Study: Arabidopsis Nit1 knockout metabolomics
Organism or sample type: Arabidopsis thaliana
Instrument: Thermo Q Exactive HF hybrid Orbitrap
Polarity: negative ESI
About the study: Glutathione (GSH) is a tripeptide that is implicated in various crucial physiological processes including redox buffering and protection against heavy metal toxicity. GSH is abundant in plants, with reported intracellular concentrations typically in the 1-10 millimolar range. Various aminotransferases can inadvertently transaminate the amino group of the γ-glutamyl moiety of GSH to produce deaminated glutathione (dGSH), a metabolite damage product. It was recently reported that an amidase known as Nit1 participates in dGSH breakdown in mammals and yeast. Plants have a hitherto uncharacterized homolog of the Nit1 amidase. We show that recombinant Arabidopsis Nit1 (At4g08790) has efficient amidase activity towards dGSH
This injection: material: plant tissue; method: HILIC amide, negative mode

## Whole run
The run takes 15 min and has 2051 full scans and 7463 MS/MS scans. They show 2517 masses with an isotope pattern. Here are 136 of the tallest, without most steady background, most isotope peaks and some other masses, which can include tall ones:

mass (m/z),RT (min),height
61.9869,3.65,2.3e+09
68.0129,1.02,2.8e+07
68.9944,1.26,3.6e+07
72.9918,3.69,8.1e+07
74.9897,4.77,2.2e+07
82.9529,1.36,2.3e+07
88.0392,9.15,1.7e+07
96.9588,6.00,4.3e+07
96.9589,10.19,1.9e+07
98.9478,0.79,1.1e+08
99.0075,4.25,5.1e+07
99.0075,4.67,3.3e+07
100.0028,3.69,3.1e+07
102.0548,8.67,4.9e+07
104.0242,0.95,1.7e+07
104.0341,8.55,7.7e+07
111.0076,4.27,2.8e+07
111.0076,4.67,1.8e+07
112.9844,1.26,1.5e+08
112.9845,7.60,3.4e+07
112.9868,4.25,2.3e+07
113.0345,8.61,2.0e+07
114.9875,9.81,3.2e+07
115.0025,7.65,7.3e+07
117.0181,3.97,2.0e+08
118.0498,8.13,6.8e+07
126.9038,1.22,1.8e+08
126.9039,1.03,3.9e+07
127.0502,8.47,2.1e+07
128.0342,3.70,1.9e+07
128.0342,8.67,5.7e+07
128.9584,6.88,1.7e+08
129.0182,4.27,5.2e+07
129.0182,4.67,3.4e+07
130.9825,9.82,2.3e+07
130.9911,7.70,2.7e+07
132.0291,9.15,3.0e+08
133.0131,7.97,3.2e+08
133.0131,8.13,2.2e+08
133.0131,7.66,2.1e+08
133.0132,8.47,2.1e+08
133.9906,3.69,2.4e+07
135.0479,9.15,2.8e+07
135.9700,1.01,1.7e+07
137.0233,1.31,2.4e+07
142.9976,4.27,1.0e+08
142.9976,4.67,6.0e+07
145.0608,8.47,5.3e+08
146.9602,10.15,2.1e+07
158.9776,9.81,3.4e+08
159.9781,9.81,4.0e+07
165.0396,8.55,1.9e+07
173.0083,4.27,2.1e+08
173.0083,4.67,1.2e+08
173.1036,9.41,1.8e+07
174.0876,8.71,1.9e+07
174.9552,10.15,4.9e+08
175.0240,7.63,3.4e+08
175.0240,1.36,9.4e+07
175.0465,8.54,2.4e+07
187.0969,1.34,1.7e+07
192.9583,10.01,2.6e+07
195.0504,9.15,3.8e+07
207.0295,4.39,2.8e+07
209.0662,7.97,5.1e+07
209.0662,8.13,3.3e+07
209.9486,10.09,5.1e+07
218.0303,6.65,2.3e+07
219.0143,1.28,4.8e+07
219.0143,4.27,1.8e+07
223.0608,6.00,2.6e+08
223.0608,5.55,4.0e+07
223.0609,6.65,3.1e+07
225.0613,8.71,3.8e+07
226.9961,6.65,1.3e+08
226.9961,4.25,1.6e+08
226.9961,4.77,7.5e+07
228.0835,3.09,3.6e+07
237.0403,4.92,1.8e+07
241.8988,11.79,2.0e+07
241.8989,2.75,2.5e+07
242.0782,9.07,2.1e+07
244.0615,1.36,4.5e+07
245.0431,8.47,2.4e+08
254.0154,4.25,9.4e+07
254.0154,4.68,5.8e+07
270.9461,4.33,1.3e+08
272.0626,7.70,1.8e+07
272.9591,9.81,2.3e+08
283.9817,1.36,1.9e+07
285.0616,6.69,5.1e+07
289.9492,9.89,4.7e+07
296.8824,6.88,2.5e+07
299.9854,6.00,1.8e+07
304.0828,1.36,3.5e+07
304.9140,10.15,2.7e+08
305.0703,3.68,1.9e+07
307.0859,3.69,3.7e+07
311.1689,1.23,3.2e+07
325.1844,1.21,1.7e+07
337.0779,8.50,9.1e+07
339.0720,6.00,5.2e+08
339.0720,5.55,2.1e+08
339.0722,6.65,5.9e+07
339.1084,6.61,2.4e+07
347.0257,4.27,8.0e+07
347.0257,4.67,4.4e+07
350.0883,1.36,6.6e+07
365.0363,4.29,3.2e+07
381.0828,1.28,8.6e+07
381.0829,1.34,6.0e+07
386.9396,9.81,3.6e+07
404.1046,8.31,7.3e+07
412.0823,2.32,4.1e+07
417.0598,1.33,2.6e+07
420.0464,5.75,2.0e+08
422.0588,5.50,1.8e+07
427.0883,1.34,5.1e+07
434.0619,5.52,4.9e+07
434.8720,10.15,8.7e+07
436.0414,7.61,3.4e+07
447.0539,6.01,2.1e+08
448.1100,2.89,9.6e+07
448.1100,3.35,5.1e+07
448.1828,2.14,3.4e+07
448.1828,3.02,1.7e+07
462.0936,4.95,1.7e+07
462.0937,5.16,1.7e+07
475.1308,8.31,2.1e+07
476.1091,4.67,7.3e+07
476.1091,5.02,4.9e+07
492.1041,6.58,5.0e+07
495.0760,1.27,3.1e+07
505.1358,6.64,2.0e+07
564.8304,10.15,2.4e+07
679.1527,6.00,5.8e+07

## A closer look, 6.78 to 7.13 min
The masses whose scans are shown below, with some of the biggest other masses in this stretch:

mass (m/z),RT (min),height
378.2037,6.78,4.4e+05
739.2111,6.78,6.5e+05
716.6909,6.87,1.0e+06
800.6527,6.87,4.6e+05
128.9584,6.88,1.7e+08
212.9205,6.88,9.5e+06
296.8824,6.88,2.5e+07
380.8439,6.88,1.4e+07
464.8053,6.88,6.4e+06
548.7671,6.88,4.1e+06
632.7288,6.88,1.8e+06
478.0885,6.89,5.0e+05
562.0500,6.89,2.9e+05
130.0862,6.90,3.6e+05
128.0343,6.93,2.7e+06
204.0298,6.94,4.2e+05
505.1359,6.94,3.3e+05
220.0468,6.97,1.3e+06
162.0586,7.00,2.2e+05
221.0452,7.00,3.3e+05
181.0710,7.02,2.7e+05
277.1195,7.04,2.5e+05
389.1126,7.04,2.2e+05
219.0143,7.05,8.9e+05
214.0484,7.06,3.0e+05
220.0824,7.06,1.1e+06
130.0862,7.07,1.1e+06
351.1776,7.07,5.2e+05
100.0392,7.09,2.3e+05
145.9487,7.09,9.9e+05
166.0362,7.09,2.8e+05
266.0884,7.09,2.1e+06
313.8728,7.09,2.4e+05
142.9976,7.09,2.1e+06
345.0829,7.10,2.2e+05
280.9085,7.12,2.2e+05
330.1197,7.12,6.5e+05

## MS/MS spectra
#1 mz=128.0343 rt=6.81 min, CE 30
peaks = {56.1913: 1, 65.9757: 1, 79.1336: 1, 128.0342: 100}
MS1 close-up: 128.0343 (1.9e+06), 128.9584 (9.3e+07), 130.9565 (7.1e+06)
Best ion formula, uncertain: C5H6NO3-. This scan alone may not settle the call.

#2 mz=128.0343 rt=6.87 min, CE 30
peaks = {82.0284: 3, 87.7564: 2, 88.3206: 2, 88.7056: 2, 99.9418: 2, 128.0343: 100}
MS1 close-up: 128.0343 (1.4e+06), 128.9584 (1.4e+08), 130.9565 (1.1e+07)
Composition C5H6NO3-; not identified further. This scan alone may not settle the call.

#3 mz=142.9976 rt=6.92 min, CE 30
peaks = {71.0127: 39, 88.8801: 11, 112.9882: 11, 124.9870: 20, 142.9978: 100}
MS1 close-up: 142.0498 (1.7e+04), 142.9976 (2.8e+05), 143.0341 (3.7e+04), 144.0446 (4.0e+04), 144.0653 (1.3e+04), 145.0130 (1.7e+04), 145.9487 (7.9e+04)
Composition C5H3O5-; not identified further. (p = 0.91).
Assigned peaks: 71.0127: C3H3O2-; 112.9882: C4HO4-; 142.9978: C5H3O5- (precursor)

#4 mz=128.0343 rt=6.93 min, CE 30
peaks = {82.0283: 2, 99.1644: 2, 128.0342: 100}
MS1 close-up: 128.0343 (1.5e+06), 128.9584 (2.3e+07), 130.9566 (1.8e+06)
Best ion formula, uncertain: C5H6NO3-. This scan alone may not settle the call. (p = 0.87).
Assigned peaks: 82.0283: C4H4NO-; 128.0342: C5H6NO3- (precursor)

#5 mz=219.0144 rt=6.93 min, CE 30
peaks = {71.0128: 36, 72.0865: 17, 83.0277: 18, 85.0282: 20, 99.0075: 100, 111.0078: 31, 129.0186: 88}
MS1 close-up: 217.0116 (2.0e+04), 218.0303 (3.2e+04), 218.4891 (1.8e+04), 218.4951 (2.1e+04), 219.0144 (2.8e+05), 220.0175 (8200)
Composition C7H7O8-; not identified further. (p = 0.99).
Assigned peaks: 71.0128: C3H3O2-; 85.0282: C4H5O2-; 99.0075: C4H3O3-; 111.0078: C5H3O3-; 129.0186: C5H5O4-

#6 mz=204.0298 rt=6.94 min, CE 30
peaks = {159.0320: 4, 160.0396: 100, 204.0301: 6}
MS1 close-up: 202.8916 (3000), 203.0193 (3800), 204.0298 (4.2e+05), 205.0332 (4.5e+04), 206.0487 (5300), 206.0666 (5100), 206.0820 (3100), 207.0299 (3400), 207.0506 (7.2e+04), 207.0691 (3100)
Ion C10H6NO4-, likely [M-H]- of C10H7NO4; structure open. (p = 0.99).
Assigned peaks: 160.0396: C9H6NO2-; 204.0301: C10H6NO4- (precursor)

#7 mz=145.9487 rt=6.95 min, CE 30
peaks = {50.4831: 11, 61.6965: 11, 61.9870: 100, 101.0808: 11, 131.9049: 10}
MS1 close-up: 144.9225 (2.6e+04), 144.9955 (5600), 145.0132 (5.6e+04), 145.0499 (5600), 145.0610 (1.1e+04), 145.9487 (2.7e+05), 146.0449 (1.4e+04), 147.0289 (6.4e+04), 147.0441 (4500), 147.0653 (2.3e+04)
Likely inorganic or metal-containing ion. This scan alone may not settle the call. (p = 0.76)

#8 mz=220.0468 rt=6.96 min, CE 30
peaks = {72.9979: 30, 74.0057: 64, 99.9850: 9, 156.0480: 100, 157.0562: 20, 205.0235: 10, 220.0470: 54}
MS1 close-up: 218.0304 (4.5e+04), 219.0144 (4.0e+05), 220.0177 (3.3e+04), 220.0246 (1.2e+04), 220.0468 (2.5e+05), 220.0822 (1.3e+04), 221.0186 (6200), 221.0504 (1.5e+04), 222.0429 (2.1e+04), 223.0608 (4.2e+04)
Best ion formula, uncertain: C8H14NO2S2-. (p = 0.60).
Assigned peaks: 74.0057: C2H4NS-; 99.9850: C3H2NOS-; 156.0480: C7H10NOS-; 220.0470: C8H14NO2S2- (precursor)

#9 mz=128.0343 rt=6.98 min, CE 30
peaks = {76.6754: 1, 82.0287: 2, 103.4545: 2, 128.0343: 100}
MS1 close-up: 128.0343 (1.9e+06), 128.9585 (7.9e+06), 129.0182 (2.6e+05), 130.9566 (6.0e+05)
Best ion formula, uncertain: C5H6NO3-. This scan alone may not settle the call.

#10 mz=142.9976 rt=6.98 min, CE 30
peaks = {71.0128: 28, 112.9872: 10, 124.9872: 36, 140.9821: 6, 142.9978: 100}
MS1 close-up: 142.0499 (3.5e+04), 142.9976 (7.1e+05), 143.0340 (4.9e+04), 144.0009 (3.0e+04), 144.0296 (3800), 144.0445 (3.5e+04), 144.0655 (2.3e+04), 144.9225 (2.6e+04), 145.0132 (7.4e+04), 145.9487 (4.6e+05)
Composition C5H3O5-; not identified further. (p = 1.00).
Assigned peaks: 71.0128: C3H3O2-; 112.9872: C4HO4-; 142.9978: C5H3O5- (precursor)

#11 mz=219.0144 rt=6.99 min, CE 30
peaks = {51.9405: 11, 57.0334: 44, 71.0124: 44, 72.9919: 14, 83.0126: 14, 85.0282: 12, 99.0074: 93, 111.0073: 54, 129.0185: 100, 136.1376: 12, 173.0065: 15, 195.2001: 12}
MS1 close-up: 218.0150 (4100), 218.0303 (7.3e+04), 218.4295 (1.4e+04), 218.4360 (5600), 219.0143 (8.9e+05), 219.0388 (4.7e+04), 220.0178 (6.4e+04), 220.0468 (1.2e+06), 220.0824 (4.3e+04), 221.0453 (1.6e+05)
Composition C7H7O8-; not identified further. (p = 0.99).
Assigned peaks: 57.0334: C3H5O-; 71.0124: C3H3O2-; 72.9919: C2HO3-; 83.0126: C4H3O2-; 85.0282: C4H5O2-; 99.0074: C4H3O3-; 111.0073: C5H3O3-; 129.0185: C5H5O4-; 173.0065: C6H5O6-

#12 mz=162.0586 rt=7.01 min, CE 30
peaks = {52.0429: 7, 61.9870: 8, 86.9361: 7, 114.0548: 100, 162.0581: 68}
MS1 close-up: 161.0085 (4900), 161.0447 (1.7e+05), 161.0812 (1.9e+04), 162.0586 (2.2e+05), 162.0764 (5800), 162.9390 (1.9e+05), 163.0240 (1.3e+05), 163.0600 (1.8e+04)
Ion C6H10NO4-, likely [M-H]- of C6H11NO4; structure open. What was isolated is the M+2 isotope of that ion. (p = 0.78)

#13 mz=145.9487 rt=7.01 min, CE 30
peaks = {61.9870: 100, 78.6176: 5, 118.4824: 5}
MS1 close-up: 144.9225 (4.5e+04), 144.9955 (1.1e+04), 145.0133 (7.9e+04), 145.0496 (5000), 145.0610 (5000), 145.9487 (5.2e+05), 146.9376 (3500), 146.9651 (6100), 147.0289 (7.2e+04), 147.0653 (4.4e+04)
Likely inorganic or metal-containing ion. This scan alone may not settle the call. (p = 0.76)

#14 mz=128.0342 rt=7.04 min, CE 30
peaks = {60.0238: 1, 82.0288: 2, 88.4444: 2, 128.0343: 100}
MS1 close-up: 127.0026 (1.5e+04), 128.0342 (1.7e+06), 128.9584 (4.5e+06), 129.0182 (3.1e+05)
Best ion formula, uncertain: C5H6NO3-. This scan alone may not settle the call.

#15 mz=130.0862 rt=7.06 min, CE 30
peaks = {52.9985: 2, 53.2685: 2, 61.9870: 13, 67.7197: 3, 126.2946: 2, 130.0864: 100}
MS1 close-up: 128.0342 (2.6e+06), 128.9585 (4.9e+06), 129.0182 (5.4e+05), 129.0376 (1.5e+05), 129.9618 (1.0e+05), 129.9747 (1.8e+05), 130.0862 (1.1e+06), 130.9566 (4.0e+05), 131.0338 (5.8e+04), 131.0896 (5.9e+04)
Composition C6H12NO2-; not identified further. This scan alone may not settle the call.

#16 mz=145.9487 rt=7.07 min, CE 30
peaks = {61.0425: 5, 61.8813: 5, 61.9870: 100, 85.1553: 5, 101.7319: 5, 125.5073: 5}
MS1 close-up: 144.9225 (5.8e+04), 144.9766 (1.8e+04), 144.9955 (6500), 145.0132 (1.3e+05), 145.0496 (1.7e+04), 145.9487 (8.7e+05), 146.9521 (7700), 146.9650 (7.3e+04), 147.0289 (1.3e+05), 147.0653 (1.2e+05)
Likely inorganic or metal-containing ion. This scan alone may not settle the call. (p = 0.72)

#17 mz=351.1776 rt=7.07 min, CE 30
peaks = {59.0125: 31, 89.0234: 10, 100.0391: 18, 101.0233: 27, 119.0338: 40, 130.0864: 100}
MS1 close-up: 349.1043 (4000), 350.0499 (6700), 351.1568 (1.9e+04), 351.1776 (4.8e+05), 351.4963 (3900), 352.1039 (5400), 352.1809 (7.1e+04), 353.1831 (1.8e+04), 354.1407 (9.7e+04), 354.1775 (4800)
Best ion formula, uncertain: C14H27N2O8-. (p = 0.52).
Assigned peaks: 59.0125: C2H3O2-; 89.0234: C3H5O3-; 100.0391: C4H6NO2-; 101.0233: C4H5O3-; 119.0338: C4H7O4-; 130.0864: C6H12NO2-

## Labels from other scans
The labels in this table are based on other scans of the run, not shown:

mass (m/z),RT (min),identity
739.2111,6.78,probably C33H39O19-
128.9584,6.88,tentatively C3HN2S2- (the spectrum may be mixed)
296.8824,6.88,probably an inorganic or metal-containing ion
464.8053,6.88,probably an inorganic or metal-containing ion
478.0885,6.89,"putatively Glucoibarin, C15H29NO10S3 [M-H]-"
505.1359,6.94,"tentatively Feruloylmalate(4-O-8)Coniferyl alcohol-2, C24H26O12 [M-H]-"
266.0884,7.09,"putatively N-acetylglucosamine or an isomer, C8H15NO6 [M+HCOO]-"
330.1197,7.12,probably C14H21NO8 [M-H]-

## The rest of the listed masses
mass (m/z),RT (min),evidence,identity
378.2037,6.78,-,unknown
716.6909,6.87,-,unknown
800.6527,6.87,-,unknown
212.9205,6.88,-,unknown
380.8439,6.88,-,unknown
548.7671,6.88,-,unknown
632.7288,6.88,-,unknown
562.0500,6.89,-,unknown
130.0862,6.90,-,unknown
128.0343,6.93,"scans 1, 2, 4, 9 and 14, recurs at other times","tentatively C5H6NO3- (perhaps background, or a peak's tail)"
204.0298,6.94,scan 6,probably C10H7NO4 [M-H]-
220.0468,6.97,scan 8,tentatively C8H14NO2S2-
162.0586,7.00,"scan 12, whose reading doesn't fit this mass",unknown
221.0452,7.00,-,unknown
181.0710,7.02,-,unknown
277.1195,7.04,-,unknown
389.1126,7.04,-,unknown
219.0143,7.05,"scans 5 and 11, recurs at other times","C7H7O8- (perhaps background, or a peak's tail)"
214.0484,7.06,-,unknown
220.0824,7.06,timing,probably [M-H]- of the molecule that gives 266.0884 (putatively N-acetylglucosamine or an isomer)
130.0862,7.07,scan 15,probably C6H12NO2-
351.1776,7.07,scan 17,tentatively C14H27N2O8-
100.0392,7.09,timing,probably an in-source fragment of the molecule that gives 351.1776 (tentatively C14H27N2O8-)
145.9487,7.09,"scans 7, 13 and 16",probably an inorganic or metal-containing ion
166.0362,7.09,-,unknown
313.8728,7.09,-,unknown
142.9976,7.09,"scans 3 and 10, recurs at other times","C5H3O5- (perhaps background, or a peak's tail)"
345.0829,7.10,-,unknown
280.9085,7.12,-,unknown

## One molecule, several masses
- At 7.09 min, 2 masses probably come from one molecule, putatively N-acetylglucosamine or an isomer (C8H15NO6): 266.0884 [M+HCOO]- and 220.0824 [M-H]-.